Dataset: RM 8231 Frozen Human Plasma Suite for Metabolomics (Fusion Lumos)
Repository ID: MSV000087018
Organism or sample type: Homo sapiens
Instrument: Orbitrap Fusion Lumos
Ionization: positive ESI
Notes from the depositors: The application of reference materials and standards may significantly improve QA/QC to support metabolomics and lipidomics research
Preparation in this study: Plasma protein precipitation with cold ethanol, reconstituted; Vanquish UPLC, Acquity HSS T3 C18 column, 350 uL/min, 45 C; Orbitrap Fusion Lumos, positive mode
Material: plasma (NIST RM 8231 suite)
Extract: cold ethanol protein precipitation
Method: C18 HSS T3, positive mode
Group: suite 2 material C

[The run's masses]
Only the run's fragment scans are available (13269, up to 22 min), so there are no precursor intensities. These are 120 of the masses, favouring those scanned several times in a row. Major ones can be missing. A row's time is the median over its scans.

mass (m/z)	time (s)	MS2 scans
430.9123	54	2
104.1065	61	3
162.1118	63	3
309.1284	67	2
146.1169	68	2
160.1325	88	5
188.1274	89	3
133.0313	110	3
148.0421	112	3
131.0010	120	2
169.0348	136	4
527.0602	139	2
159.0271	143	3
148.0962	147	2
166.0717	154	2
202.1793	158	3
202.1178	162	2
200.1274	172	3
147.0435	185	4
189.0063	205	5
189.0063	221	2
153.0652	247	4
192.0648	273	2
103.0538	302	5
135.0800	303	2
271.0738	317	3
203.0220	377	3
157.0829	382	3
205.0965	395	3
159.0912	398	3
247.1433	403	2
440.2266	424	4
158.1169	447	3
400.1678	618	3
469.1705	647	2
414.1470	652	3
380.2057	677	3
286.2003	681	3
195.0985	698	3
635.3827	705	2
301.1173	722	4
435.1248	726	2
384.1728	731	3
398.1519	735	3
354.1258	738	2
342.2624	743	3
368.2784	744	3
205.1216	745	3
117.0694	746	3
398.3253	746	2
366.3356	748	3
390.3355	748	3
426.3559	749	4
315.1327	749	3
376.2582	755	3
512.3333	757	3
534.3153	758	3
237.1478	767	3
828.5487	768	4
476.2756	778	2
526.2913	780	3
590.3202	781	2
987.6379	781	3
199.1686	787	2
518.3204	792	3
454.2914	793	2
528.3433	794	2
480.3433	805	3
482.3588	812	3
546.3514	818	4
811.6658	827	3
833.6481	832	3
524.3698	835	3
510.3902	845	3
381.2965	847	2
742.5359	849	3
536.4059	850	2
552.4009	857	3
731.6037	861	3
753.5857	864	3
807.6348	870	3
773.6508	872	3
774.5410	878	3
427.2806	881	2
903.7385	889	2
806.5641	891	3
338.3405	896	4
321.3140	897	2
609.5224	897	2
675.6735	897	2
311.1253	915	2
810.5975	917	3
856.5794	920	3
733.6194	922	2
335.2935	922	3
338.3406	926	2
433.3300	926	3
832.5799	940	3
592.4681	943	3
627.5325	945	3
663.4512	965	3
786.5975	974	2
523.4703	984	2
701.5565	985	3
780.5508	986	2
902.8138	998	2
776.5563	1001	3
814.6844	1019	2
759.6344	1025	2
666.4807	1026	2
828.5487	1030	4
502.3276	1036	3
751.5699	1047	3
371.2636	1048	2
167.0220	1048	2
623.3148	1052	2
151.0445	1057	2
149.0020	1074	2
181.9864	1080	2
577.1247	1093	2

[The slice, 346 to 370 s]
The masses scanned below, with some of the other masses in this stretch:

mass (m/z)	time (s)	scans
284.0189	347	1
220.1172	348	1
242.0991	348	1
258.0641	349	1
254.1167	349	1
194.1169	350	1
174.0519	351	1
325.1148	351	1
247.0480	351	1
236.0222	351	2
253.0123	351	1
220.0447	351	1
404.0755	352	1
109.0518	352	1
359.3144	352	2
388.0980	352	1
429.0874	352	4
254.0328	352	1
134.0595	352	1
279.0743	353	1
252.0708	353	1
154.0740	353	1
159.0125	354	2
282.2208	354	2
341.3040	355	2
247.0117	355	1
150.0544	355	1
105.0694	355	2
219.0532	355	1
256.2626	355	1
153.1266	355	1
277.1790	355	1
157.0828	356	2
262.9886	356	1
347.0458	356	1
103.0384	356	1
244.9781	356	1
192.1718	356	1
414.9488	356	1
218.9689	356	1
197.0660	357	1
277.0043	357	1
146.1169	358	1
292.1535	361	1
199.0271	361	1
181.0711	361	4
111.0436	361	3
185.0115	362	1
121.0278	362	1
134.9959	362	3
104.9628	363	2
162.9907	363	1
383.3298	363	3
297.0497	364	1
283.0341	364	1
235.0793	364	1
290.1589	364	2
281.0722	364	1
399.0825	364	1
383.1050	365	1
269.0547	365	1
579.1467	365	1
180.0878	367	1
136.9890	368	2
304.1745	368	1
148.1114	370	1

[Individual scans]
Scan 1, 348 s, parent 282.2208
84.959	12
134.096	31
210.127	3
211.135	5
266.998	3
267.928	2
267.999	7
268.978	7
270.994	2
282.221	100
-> Composition C20H28N+; not identified further.

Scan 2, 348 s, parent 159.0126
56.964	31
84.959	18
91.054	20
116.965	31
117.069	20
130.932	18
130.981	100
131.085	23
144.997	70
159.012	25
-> Neutral losses: C2H4 to 130.981, C3H6 to 116.965. Formula: undetermined. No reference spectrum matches.

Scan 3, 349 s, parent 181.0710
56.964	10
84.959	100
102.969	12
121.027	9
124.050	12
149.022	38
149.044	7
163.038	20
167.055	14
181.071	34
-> Ion formula probably C7H9N4O2+. This scan alone may not settle the call. Much of the strong signal is not assigned to this ion.

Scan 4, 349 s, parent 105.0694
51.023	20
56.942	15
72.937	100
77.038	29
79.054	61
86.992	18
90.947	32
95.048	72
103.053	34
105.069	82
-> Ion formula probably C8H9+.

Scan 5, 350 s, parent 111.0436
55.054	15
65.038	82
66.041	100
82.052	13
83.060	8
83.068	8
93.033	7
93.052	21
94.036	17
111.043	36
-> Ion C6H7O2+, likely [M+H]+ of C6H6O2; structure open.

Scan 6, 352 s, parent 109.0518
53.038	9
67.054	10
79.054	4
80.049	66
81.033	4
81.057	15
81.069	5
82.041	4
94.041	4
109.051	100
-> Neutral losses: CO to 81.057. Fragments with one fitting formula: 81.033 C5H5O+, 80.049 C5H6N+, 79.054 C6H7+, 67.054 C5H7+, 53.038 C4H5+. Formula: undetermined. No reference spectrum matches.

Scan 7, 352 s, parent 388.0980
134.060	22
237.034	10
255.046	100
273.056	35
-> Candidate ion formulas, none certain: C15H22N3O5S2+, score 0.25. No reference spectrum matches.

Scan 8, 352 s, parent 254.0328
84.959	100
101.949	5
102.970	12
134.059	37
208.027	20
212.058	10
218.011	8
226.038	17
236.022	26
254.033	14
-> Probably not a sample metabolite as such: calcium adduct ion, CaC9H12NO5+. (p = 0.56)

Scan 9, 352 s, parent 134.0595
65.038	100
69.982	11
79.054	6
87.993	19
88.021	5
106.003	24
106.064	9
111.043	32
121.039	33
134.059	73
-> [M+H-H2O]+ of C8H9NO2; probably Acetaminophen, CC(=O)Nc1ccc(O)cc1 or a near isomer. (p = 0.82).
Fragment ions: m/z 65.038 C5H5+ loss of C3H3NO; m/z 79.054 C6H7+ loss of C2HNO; m/z 106.064 C7H8N+ loss of CO; m/z 134.059 precursor
Ranked candidates: Acetaminophen, CC(=O)Nc1ccc(O)cc1 as [M+H-H2O]+ 31%; 2-Methylbenzoxazole, Cc1nc2ccccc2o1 as [M+H]+ 5%; 3-Acetamidophenol, CC(=O)Nc1cccc(O)c1 as [M+H-H2O]+ 5%; something else 59%

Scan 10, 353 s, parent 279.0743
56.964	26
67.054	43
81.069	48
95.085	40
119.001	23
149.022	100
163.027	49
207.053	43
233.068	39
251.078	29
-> Probably not a sample metabolite as such: calcium adduct ion, CaC9H19O7+. (p = 0.50)

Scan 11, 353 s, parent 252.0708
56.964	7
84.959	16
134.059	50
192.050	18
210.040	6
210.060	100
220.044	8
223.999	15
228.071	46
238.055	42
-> Neutral losses: C2H2O to 210.060, C2H4O2 to 192.050. Candidate ion formulas, none certain: C9H18NO3S2+, score 0.24. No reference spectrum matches.

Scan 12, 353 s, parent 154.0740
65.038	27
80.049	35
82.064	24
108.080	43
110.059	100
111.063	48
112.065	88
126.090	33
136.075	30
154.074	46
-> Fragments with one fitting formula: 110.059 C6H8NO+, 108.080 C7H10N+, 82.064 C5H8N+, 80.049 C5H6N+. Formula: undetermined. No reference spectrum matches.

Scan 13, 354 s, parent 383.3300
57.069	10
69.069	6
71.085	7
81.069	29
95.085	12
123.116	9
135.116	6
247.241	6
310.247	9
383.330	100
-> Tentatively 3,5-cholestadien-7-one, CC(C)CCCC(C)C1CCC2C3C(=O)C=C4C=CCCC4(C)C3CCC12C or a related isomer (C27H42O, [M+H]+). (p = 0.51). Likely class: Steroids and steroid derivatives.
Fragment ions: m/z 57.069 C4H9+; m/z 69.069 C5H9+; m/z 71.085 C5H11+; m/z 81.069 C6H9+; m/z 95.085 C7H11+; m/z 123.116 C9H15+; m/z 135.116 C10H15+; m/z 247.241 C18H31+; m/z 383.330 precursor
Ranked candidates for C27H42O [M+H]+: 3,5-cholestadien-7-one, CC(C)CCCC(C)C1CCC2C3C(=O)C=C4C=CCCC4(C)C3CCC12C 41%; CC(C)CCCC(C)C1CCC2C3=CC=C4CC(=O)CCC4(C)C3CCC21C 20%; CC(C)CCCC(C)C1CCC2C3=CC(=O)C4CC=CCC4(C)C3CCC21C 6%; something else 33%

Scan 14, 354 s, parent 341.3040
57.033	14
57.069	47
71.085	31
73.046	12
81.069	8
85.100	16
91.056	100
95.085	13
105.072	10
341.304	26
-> Composition C21H41O3+; not identified further. (p = 1.00). Likely class: Glycerolipids.
Fragment ions: m/z 57.033 C3H5O+; m/z 57.069 C4H9+; m/z 71.085 C5H11+; m/z 81.069 C6H9+; m/z 85.100 C6H13+; m/z 95.085 C7H11+; m/z 341.304 precursor

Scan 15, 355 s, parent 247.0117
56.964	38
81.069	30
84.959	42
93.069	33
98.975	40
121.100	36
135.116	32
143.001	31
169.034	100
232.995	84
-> Neutral losses: C6H10O5 to 84.959. Formula: undetermined. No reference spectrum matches.

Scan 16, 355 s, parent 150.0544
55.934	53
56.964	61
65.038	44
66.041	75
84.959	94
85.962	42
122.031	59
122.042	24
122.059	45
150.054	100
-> Ion formula probably C8H8NO2+. Much of the strong signal is not assigned to this ion.

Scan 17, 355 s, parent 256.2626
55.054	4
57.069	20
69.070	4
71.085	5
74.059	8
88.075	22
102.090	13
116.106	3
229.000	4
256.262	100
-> [M+H]+ of C16H33NO; probably Palmitamide, CCCCCCCCCCCCCCCC(N)=O or a near isomer. (p = 0.76). Likely class: Fatty Acyls.
Fragment ions: m/z 55.054 C4H7+; m/z 57.069 C4H9+; m/z 69.070 C5H9+; m/z 71.085 C5H11+; m/z 74.059 C3H8NO+; m/z 88.075 C4H10NO+; m/z 102.090 C5H12NO+; m/z 116.106 C6H14NO+; m/z 256.262 precursor
Ranked candidates for C16H33NO [M+H]+: Palmitamide, CCCCCCCCCCCCCCCC(N)=O 44%; something else 56%

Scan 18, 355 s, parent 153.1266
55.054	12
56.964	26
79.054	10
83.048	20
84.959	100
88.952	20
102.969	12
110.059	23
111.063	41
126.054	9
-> Ion C10H17O+, likely [M+H]+ of C10H16O; structure open. Much of the strong signal is not assigned to this ion.

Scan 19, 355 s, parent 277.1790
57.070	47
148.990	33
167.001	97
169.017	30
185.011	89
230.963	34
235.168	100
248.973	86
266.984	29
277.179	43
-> Ion formula probably C17H25O3+. This scan alone may not settle the call. Much of the strong signal is not assigned to this ion.

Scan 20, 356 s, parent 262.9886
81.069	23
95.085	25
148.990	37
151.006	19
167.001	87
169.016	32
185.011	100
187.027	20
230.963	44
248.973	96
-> Neutral losses: CH4O to 230.963. Formula: undetermined. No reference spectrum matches.

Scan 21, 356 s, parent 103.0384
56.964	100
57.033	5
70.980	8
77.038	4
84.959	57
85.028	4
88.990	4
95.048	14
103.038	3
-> Ion formula probably C4H7O3+. This spectrum alone may not be enough to confirm it. Much of the strong signal is not assigned to this ion.

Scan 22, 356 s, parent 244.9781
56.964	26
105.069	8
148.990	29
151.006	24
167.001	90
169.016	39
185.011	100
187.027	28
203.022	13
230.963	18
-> Probably not a sample metabolite as such: calcium adduct ion, CaC7H9O5S+. (p = 0.64)

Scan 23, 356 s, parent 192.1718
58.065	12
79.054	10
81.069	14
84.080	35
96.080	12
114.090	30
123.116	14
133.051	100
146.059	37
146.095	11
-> Fragments with one fitting formula: 84.080 C5H10N+, 58.065 C3H8N+. Formula: undetermined. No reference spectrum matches.

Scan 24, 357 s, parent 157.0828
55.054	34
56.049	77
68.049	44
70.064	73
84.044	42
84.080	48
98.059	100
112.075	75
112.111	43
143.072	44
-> Fragments with one fitting formula: 112.075 C6H10NO+, 98.059 C5H8NO+, 84.080 C5H10N+, 84.044 C4H6NO+. Formula: undetermined. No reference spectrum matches.

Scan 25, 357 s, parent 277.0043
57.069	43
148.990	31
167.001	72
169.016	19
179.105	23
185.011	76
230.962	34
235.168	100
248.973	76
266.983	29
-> Likely metal adduct ion. (p = 0.55)

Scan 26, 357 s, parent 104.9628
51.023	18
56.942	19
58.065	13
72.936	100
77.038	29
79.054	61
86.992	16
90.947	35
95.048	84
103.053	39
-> Neutral losses: CH4O to 72.936. Formula: undetermined. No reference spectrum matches.

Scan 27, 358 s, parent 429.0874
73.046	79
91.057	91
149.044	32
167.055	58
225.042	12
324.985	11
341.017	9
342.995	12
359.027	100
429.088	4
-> Likely siloxane background ion. (p = 0.95)

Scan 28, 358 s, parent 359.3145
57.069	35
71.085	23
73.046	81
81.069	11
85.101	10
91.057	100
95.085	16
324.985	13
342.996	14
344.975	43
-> Composition C21H43O4+; not identified further. Much of the strong signal is not assigned to this ion.

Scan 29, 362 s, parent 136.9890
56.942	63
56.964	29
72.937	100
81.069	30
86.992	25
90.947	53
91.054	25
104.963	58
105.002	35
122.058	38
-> Probably not a sample metabolite as such: iron adduct ion, FeC2H9O3+. (p = 0.97)

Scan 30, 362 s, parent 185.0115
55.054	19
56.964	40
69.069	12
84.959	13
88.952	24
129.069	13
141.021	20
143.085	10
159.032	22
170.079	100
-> Neutral losses: CO2 to 141.021. Formula: undetermined. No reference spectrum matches.

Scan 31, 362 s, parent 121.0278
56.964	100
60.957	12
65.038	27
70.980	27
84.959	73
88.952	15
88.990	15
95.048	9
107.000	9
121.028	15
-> Probably not a sample metabolite as such: calcium adduct ion, CaCH9N2O2+. (p = 0.55)

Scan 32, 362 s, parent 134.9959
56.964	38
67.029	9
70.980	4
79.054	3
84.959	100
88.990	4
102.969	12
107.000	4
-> Probably not a sample metabolite as such: calcium adduct ion, CaC2H7O4+. (p = 0.78)

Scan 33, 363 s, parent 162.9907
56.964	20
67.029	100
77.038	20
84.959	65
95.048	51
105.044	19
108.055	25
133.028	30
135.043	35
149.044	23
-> Fragments with one fitting formula: 67.029 C3H3N2+. Formula: undetermined. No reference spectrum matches.

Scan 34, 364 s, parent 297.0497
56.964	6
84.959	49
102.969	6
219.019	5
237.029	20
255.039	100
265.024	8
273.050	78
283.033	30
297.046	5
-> Neutral losses: C2H2O to 255.039, C2H4O2 to 237.029. Formula: undetermined. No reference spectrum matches.

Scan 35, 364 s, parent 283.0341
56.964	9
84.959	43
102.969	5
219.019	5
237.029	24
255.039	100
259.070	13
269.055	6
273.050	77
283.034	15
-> Probably not a sample metabolite as such: calcium adduct ion, CaC8H11N4O5+. (p = 0.64)

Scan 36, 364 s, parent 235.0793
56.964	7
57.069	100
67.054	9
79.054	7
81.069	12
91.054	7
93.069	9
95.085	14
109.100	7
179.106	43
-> Fragments with one fitting formula: 109.100 C8H13+, 95.085 C7H11+, 93.069 C7H9+, 91.054 C7H7+, 81.069 C6H9+, 79.054 C6H7+, 67.054 C5H7+, 57.069 C4H9+. Formula: undetermined. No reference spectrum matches.

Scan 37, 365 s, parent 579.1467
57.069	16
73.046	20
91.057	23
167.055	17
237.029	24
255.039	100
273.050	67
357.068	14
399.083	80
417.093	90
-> Neutral losses: C6H10O5 to 417.093, C6H12O6 to 399.083. Fragments with one fitting formula: 167.055 C6H7N4O2+, 57.069 C4H9+. Formula: undetermined. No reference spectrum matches.

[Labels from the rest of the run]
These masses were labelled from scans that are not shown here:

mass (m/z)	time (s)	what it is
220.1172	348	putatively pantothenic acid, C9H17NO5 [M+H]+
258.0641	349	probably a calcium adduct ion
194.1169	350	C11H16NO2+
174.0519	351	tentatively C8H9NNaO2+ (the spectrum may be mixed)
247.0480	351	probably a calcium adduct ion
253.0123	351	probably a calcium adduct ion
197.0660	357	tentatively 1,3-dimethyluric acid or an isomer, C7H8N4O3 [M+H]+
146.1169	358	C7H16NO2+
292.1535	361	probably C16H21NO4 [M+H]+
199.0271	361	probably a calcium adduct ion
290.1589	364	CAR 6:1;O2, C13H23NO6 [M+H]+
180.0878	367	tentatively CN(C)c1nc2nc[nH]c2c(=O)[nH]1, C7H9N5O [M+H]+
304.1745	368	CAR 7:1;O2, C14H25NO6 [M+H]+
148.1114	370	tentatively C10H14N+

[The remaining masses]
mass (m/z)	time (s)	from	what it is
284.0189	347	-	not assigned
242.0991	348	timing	probably [M+Na]+ of the molecule that gives 220.1172 (putatively pantothenic acid)
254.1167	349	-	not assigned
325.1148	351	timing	probably [2M+Na]+ of the molecule that gives 134.0595 (likely Acetaminophen or an isomer)
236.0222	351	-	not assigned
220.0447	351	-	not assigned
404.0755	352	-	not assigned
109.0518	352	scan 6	not assigned
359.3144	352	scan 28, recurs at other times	probably C21H43O4+ (the spectrum may be mixed) (perhaps background, or a peak's tail)
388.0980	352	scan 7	not assigned
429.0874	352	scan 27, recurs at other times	probably a siloxane background ion (perhaps background, or a peak's tail)
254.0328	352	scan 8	probably a calcium adduct ion
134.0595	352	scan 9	likely Acetaminophen or an isomer, C8H9NO2 [M+H-H2O]+
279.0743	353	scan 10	probably a calcium adduct ion
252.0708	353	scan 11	not assigned
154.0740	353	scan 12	not assigned
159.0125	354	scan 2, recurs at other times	not assigned (perhaps background, or a peak's tail)
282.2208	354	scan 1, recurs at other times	probably C20H28N+ (perhaps background, or a peak's tail)
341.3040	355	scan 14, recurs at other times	C21H41O3+ (perhaps background, or a peak's tail)
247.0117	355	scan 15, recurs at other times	not assigned (perhaps background, or a peak's tail)
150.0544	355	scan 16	tentatively C8H8NO2+ (the spectrum may be mixed)
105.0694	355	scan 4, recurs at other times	tentatively C8H9+ (perhaps background, or a peak's tail)
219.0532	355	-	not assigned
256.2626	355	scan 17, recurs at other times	likely Palmitamide or an isomer, C16H33NO [M+H]+, usually a lab contaminant (perhaps background, or a peak's tail)
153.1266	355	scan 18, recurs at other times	probably C10H16O [M+H]+ (the spectrum may be mixed) (perhaps background, or a peak's tail)
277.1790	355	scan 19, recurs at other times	tentatively C17H25O3+ (the spectrum may be mixed) (perhaps background, or a peak's tail)
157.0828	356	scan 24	not assigned
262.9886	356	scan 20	not assigned
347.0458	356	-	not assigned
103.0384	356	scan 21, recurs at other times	tentatively C4H7O3+ (the spectrum may be mixed) (perhaps background, or a peak's tail)
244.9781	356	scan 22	probably a calcium adduct ion
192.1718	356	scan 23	not assigned
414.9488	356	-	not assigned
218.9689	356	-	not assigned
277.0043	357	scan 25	probably a metal adduct ion
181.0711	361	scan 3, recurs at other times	tentatively C7H9N4O2+ (the spectrum may be mixed) (perhaps background, or a peak's tail)
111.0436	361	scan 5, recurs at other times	probably C6H6O2 [M+H]+ (perhaps background, or a peak's tail)
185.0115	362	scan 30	not assigned
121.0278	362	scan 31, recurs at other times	probably a calcium adduct ion (perhaps background, or a peak's tail)
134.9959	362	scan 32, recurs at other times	probably a calcium adduct ion (perhaps background, or a peak's tail)
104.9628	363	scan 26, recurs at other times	not assigned (perhaps background, or a peak's tail)
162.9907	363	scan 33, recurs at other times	not assigned (perhaps background, or a peak's tail)
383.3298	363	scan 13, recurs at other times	tentatively 3,5-cholestadien-7-one or an isomer, C27H42O [M+H]+ (perhaps background, or a peak's tail)
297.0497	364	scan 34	not assigned
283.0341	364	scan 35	probably a calcium adduct ion
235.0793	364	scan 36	not assigned
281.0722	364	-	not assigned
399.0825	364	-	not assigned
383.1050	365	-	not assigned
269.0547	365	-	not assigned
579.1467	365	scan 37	not assigned
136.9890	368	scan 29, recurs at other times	probably an iron adduct ion (perhaps background, or a peak's tail)

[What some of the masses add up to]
- At 348 s, 2 masses probably come from one molecule, putatively pantothenic acid (C9H17NO5): 220.1172 [M+H]+ and 242.0991 [M+Na]+.
- At 352 s, 2 masses probably come from one molecule, likely Acetaminophen or an isomer (C8H9NO2): 134.0595 [M+H-H2O]+ and 325.1148 [2M+Na]+.